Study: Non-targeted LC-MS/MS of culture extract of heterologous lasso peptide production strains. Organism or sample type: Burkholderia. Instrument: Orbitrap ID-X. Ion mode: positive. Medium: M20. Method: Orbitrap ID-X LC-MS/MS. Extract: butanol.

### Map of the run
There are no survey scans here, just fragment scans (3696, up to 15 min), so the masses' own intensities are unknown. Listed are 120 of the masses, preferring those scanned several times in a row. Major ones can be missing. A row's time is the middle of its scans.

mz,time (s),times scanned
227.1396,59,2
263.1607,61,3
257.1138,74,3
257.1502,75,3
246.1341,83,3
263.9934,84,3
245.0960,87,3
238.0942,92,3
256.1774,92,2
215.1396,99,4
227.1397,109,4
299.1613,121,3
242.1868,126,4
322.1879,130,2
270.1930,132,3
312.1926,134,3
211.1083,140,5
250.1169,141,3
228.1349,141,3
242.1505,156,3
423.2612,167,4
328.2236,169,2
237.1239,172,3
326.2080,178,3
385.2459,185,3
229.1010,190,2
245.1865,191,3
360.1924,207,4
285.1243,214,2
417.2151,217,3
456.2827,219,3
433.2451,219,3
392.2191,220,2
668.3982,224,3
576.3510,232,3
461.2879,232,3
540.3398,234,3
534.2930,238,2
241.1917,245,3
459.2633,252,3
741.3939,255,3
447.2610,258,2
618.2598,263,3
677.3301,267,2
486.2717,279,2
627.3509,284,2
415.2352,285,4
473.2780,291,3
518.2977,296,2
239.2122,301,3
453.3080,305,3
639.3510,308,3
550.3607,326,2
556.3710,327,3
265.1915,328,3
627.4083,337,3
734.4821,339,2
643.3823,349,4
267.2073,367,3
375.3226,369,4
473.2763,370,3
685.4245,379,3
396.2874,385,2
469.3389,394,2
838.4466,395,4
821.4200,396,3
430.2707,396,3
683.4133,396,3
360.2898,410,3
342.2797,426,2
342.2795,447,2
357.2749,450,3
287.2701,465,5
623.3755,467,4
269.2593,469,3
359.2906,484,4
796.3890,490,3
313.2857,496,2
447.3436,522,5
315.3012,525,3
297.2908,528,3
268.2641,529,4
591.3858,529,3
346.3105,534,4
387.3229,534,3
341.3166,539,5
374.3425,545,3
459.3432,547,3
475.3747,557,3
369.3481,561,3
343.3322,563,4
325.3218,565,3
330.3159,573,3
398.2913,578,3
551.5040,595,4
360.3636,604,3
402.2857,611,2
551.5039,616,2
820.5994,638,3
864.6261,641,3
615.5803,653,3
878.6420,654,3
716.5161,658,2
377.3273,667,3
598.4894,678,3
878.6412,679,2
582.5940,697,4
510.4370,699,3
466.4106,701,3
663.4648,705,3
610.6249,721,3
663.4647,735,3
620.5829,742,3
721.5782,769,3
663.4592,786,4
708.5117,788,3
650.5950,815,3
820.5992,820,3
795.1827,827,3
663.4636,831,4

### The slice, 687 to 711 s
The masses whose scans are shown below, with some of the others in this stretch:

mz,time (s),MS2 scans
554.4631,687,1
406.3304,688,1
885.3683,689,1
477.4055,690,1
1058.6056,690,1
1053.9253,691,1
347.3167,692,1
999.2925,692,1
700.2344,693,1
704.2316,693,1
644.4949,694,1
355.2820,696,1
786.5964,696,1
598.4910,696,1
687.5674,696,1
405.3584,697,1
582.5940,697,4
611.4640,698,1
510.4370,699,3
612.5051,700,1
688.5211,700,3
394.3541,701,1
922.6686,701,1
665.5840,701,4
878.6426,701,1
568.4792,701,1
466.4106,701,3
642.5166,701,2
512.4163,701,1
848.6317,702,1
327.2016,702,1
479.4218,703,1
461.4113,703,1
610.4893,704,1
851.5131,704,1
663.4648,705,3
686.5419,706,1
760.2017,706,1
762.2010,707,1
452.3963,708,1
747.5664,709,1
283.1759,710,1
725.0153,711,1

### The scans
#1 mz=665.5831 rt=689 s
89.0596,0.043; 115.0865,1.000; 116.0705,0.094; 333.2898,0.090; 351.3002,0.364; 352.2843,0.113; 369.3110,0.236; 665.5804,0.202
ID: Ion C40H77N2O5+, likely [M+H]+ of C40H76N2O5; structure open. Confidence 0.94. Class: Carboxylic acids and derivatives.
Ranked candidates for C40H76N2O5 [M+H]+: 0.28 CCCCCCCCCCCCCC(CC(=O)NC(CCCN)C(=O)O)OC(=O)CCCCCCCCCC1CC1CCCCCC; 0.15 CCCCCCCCCC=CCCCCCCCC(=O)OC(CCCCCCCC)CCCCCCC(=O)NC(CCCN)C(=O)O; 0.57 something else
Fragment ions: 665.5804: precursor; 369.3110: C21H41N2O3+; 352.2843: C21H38NO3+; 351.3002: C21H39N2O2+; 333.2898: C21H37N2O+; 116.0705: C5H10NO2+; 115.0865: C5H11N2O+

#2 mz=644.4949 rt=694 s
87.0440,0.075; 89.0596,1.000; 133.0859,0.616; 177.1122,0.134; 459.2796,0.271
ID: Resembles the [M+NH4]+ spectrum of Polidocanol (CCCCCCCCCCCCOCCOCCOCCOCCOCCOCCOCCOCCOCCO, m/z 600.4681); the precursor differs by +C2H4O. Ion C32H70NO11+, neutral C32H66O11. Treat the relationship as a lead only.
Fragment ions: 459.2796: C20H43O11+; 177.1122: C8H17O4+; 133.0859: C6H13O3+; 89.0596: C4H9O2+; 87.0440: C4H7O2+

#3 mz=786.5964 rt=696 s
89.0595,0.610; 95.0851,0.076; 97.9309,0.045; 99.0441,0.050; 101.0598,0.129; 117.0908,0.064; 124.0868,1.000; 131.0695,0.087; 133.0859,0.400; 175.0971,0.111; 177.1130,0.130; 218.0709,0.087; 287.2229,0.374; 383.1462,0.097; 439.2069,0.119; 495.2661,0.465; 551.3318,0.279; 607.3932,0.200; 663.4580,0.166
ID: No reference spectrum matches. No confident formula. Small ions: 133.0859 C6H13O3+, 124.0868 C6H10N3+, 101.0598 C5H9O2+, 99.0441 C5H7O2+, 95.0851 C7H11+, 89.0595 C4H9O2+.

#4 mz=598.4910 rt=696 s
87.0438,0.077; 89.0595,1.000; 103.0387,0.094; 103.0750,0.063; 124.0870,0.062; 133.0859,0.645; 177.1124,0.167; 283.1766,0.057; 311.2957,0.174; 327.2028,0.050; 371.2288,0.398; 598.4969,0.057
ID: Ion C31H68NO9+, likely [M+NH4]+ of C31H64O9; structure open. Confidence 0.92.
Ranked candidates for C31H64O9 [M+NH4]+: 0.26 CCCCCCCCCCCCCCCOCCOCCOCCOCCOCCOCCOCCOCCO; 0.05 CCCCCCCCCCCCCC(C)OCCOCCOCCOCCOCCOCCOCCOCCO (in silico); 0.04 CC(C)CCCC(C)CCCC(C)CCOCCOCCOCCOCCOCCOCCOCCOCCO; 0.65 something else
Fragment ions: 371.2288: C16H35O9+; 327.2028: C14H31O8+; 311.2957: C20H39O2+; 283.1766: C12H27O7+; 103.0750: C5H11O2+; 103.0387: C4H7O3+; 87.0438: C4H7O2+

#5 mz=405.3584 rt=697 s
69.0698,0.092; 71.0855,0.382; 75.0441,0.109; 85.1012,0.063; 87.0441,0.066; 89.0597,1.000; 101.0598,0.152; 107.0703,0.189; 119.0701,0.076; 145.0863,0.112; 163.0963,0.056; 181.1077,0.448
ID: Ion C23H49O5+, likely [M+H]+ of C23H48O5; structure open. Confidence 0.99. Class: Glycerolipids.
Ranked candidates for C23H48O5 [M+H]+: 0.09 CCCCCCCCCCCCCCCCOCC(O)COCCOCCO (in silico); 0.03 3-(3-hexadecoxy-2-methoxypropoxy)propane-1,2-diol, CCCCCCCCCCCCCCCCOCC(COCC(O)CO)OC; 0.03 1-octoxy-3-[2-(2-octoxyethoxy)ethoxy]propan-2-ol, CCCCCCCCOCCOCCOCC(O)COCCCCCCCC; 0.85 something else
Fragment ions: 181.1077: C7H17O5+; 163.0963: C7H15O4+; 145.0863: C7H13O3+; 119.0701: C5H11O3+; 107.0703: C4H11O3+; 101.0598: C5H9O2+; 87.0441: C4H7O2+; 85.1012: C6H13+; 75.0441: C3H7O2+; 71.0855: C5H11+; 69.0698: C5H9+

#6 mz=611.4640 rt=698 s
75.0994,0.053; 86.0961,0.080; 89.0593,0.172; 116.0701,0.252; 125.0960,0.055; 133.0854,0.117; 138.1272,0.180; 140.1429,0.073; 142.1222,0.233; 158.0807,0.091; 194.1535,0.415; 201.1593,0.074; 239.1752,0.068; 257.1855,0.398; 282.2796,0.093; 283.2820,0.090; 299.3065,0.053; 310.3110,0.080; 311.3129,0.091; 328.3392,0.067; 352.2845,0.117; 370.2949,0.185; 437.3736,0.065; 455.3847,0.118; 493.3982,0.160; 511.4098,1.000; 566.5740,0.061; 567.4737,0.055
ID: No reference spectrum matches. Ranked ion formulas (unconfirmed): C34H63N2O7+, score 0.51. If C34H63N2O7+: fragments: 567.4737 C33H63N2O5+, 511.4098 C29H55N2O5+, 455.3847 C26H51N2O4+, 437.3736 C26H49N2O3+, 370.2949 C21H40NO4+, 352.2845 C21H38NO3+, 310.3110 C20H40NO+, 299.3065 C18H39N2O+, 282.2796 C18H36NO+, 257.1855 C13H25N2O3+, 239.1752 C13H23N2O2+, 201.1593 C10H21N2O2+, 194.1535 C12H20NO+, 158.0807 C7H12NO3+, 142.1222 C8H16NO+, 140.1429 C9H18N+, 138.1272 C9H16N+, 125.0960 C8H13O+, 116.0701 C5H10NO2+, 86.0961 C5H12N+.

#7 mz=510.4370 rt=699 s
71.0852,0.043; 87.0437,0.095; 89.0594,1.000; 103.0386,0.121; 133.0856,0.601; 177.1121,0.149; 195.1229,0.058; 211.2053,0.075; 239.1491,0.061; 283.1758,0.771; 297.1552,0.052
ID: Ion C27H60NO7+, likely [M+NH4]+ of C27H56O7; structure open. Confidence 0.95.
Ranked candidates for C27H56O7 [M+NH4]+: 0.36 CCCCCCCCCCCCCCCOCCOCCOCCOCCOCCOCCO; 0.07 CCCCCCCCCCCCCC(C)OCCOCCOCCOCCOCCOCCO (in silico); 0.57 something else
Fragment ions: 283.1758: C12H27O7+; 239.1491: C10H23O6+; 211.2053: C14H27O+; 195.1229: C8H19O5+; 103.0386: C4H7O3+; 87.0437: C4H7O2+; 71.0852: C5H11+

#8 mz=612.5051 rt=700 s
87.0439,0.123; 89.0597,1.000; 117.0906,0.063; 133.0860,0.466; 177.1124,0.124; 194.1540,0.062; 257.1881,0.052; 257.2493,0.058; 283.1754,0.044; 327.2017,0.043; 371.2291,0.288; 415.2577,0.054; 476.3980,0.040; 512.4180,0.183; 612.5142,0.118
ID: Ion C32H70NO9+, likely [M+NH4]+ of C32H66O9; structure open. Confidence 0.92.
Ranked candidates for C32H66O9 [M+NH4]+: 0.49 CCCCCCCCCCCCCCCCOCCOCCOCCOCCOCCOCCOCCOCCO; 0.03 CCCCCCCCCCCCCCC(C)OCCOCCOCCOCCOCCOCCOCCOCCO (in silico); 0.48 something else
Fragment ions: 371.2291: C16H35O9+; 327.2017: C14H31O8+; 283.1754: C12H27O7+; 194.1540: C12H20NO+; 117.0906: C6H13O2+; 87.0439: C4H7O2+

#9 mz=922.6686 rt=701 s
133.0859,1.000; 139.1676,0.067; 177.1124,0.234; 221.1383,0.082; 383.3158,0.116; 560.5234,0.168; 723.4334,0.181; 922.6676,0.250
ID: Ion formula probably C45H96NO17+. Confidence 0.61.
Ranked candidates for C45H92O17 [M+NH4]+: 0.32 CCCCCCCCCCCCCOCCOCCOCCOCCOCCOCCOCCOCCOCCOCCOCCOCCOCCOCCOCCOCCO; 0.68 something else
Fragment ions: 922.6676: precursor; 560.5234: C33H70NO5+; 383.3158: C23H43O4+; 221.1383: C10H21O5+; 177.1124: C8H17O4+; 133.0859: C6H13O3+

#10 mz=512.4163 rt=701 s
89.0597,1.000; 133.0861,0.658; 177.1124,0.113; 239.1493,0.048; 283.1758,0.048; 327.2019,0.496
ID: Ion C26H58NO8+, likely [M+NH4]+ of C26H54O8; structure open. Confidence 0.96. Class: Organooxygen compounds.
Fragment ions: 327.2019: C14H31O8+; 283.1758: C12H27O7+; 239.1493: C10H23O6+; 177.1124: C8H17O4+; 133.0861: C6H13O3+; 89.0597: C4H9O2+

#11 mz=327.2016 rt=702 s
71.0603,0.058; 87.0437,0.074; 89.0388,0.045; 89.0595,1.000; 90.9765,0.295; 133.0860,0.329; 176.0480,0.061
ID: Likely heptaethylene glycol, OCCOCCOCCOCCOCCOCCOCCO (C14H30O8, [M+H]+). Confidence 0.77. Class: Organooxygen compounds.
Ranked candidates for C14H30O8 [M+H]+: 0.77 heptaethylene glycol, OCCOCCOCCOCCOCCOCCOCCO; 0.23 something else
Fragment ions: 133.0860: C6H13O3+ (*CCOCCOCCO); 89.0595: C4H9O2+ (*CCOCCO); 89.0388: C7H5+; 87.0437: C4H7O2+

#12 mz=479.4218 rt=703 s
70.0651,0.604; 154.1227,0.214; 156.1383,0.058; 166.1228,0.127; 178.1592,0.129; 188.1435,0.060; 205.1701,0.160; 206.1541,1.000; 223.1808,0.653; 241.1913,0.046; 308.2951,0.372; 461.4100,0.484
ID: The ion is C29H55N2O3+. Confidence 0.98.
Fragment ions: 461.4100: C29H53N2O2+; 308.2951: C20H38NO+; 241.1913: C13H25N2O2+; 223.1808: C13H23N2O+; 206.1541: C13H20NO+; 205.1701: C13H21N2+; 188.1435: C13H18N+; 178.1592: C12H20N+; 166.1228: C10H16NO+; 156.1383: C9H18NO+; 154.1227: C9H16NO+; 70.0651: C4H8N+

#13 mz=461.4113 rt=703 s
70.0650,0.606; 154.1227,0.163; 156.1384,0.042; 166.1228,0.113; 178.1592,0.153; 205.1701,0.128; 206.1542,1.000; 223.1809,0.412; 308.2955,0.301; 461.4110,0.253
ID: The ion is C29H53N2O2+. Confidence 0.94.
Fragment ions: 461.4110: precursor; 308.2955: C20H38NO+; 223.1809: C13H23N2O+; 206.1542: C13H20NO+; 205.1701: C13H21N2+; 178.1592: C12H20N+; 166.1228: C10H16NO+; 156.1384: C9H18NO+; 154.1227: C9H16NO+; 70.0650: C4H8N+

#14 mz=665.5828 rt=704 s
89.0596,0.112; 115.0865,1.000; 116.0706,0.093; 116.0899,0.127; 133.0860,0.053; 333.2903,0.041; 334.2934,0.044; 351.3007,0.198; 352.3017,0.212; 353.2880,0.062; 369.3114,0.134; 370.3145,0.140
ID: Ion C40H77N2O5+, likely [M+H]+ of C40H76N2O5; structure open. Confidence 0.97. Class: Carboxylic acids and derivatives.
Ranked candidates for C40H76N2O5 [M+H]+: 0.10 CCCCCCCCCCCCCC(CC(=O)NC(CCCN)C(=O)O)OC(=O)CCCCCCCCCC1CC1CCCCCC; 0.08 CCCCCCCCCC=CCCCCCCCC(=O)OC(CCCCCCCC)CCCCCCC(=O)NC(CCCN)C(=O)O; 0.82 something else
Fragment ions: 369.3114: C21H41N2O3+; 352.3017: C25H38N+; 351.3007: C21H39N2O2+; 333.2903: C21H37N2O+; 116.0706: C5H10NO2+; 115.0865: C5H11N2O+

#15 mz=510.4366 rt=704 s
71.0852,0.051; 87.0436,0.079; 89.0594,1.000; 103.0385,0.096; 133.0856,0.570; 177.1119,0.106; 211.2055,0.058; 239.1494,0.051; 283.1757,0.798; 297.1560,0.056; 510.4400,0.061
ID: Ion C27H60NO7+, likely [M+NH4]+ of C27H56O7; structure open. Confidence 0.95.
Ranked candidates for C27H56O7 [M+NH4]+: 0.36 CCCCCCCCCCCCCCCOCCOCCOCCOCCOCCOCCO; 0.07 CCCCCCCCCCCCCC(C)OCCOCCOCCOCCOCCOCCO (in silico); 0.57 something else
Fragment ions: 510.4400: precursor; 283.1757: C12H27O7+; 239.1494: C10H23O6+; 211.2055: C14H27O+; 103.0385: C4H7O3+; 87.0436: C4H7O2+; 71.0852: C5H11+

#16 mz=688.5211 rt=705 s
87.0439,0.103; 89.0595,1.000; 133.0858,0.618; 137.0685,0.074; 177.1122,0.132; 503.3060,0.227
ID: Ion C34H74NO12+, likely [M+NH4]+ of C34H70O12; structure open. Confidence 0.89. Class: Organooxygen compounds.
Ranked candidates for C34H70O12 [M+NH4]+: 0.36 CCCCCCCCCCCCOCCOCCOCCOCCOCCOCCOCCOCCOCCOCCOCCO; 0.04 CCCCCCCCCCC(C)OCCOCCOCCOCCOCCOCCOCCOCCOCCOCCOCCO (in silico); 0.60 something else
Fragment ions: 503.3060: C22H47O12+; 177.1122: C8H17O4+; 133.0858: C6H13O3+; 89.0595: C4H9O2+; 87.0439: C4H7O2+

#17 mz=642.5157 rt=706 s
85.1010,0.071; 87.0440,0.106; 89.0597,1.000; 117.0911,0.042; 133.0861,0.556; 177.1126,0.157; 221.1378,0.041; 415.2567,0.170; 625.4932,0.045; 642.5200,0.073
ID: Tentatively CCCCCCCCCCCCCCCOCCOCCOCCOCCOCCOCCOCCOCCOCCO or a related isomer (C33H68O10, [M+NH4]+). Confidence 0.50. Class: Organooxygen compounds.
Fragment ions: 642.5200: precursor; 221.1378: C10H21O5+; 177.1126: C8H17O4+; 133.0861: C6H13O3+; 117.0911: C6H13O2+; 89.0597: C4H9O2+; 87.0440: C4H7O2+; 85.1010: C6H13+

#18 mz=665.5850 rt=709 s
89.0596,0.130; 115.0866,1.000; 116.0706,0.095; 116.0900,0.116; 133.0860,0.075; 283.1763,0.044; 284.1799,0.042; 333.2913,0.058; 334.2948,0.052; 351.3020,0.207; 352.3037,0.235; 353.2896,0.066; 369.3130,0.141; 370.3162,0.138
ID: Ion C40H77N2O5+, likely [M+H]+ of C40H76N2O5; structure open. Confidence 0.96. Class: Carboxylic acids and derivatives.
Ranked candidates for C40H76N2O5 [M+H]+: 0.10 CCCCCCCCCCCCCC(CC(=O)NC(CCCN)C(=O)O)OC(=O)CCCCCCCCCC1CC1CCCCCC; 0.08 CCCCCCCCCC=CCCCCCCCC(=O)OC(CCCCCCCC)CCCCCCC(=O)NC(CCCN)C(=O)O; 0.82 something else
Fragment ions: 369.3130: C21H41N2O3+; 351.3020: C21H39N2O2+; 334.2948: C18H40NO4+; 333.2913: C21H37N2O+; 116.0706: C5H10NO2+; 115.0866: C5H11N2O+

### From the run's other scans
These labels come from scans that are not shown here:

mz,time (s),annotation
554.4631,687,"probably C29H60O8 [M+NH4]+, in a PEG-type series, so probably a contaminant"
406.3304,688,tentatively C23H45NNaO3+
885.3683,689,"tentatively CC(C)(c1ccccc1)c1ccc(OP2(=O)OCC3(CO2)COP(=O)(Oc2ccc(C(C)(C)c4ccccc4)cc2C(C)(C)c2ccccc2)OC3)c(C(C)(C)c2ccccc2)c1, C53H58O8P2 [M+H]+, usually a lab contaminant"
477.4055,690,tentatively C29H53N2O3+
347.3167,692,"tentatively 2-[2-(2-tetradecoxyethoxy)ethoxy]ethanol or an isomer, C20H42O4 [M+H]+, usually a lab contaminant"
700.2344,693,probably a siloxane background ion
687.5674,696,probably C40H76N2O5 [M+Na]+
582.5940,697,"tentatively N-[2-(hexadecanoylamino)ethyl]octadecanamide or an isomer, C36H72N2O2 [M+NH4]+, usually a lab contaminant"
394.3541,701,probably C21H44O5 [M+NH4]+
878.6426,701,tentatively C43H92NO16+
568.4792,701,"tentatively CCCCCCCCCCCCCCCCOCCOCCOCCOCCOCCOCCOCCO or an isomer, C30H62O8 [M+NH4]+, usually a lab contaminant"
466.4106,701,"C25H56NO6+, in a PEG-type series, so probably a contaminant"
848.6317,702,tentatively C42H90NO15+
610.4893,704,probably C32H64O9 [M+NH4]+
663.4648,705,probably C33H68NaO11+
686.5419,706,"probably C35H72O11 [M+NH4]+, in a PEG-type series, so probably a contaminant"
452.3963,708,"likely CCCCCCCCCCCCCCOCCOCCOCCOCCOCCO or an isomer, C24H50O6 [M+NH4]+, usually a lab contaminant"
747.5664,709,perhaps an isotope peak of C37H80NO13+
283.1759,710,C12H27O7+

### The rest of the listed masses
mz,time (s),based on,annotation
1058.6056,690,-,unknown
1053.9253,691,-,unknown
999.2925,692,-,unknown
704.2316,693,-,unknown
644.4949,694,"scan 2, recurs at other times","probably C32H66O11 [M+NH4]+ (perhaps background, or a peak's tail)"
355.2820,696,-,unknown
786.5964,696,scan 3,unknown
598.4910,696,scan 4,"probably C31H64O9 [M+NH4]+, in a PEG-type series, so probably a contaminant"
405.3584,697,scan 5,probably C23H48O5 [M+H]+
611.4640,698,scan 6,unknown
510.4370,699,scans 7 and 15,"probably C27H56O7 [M+NH4]+, in a PEG-type series, so probably a contaminant"
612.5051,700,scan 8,"probably C32H66O9 [M+NH4]+, in a PEG-type series, so probably a contaminant"
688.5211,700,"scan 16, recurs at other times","probably C34H70O12 [M+NH4]+ (perhaps background, or a peak's tail)"
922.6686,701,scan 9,tentatively C45H96NO17+
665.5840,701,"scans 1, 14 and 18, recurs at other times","probably C40H76N2O5 [M+H]+ (perhaps background, or a peak's tail)"
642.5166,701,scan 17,"tentatively CCCCCCCCCCCCCCCOCCOCCOCCOCCOCCOCCOCCOCCOCCO or an isomer, C33H68O10 [M+NH4]+, usually a lab contaminant"
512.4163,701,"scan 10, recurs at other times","probably C26H54O8 [M+NH4]+ (perhaps background, or a peak's tail)"
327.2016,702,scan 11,"likely heptaethylene glycol, C14H30O8 [M+H]+, usually a lab contaminant"
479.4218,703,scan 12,C29H55N2O3+
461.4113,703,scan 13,C29H53N2O2+
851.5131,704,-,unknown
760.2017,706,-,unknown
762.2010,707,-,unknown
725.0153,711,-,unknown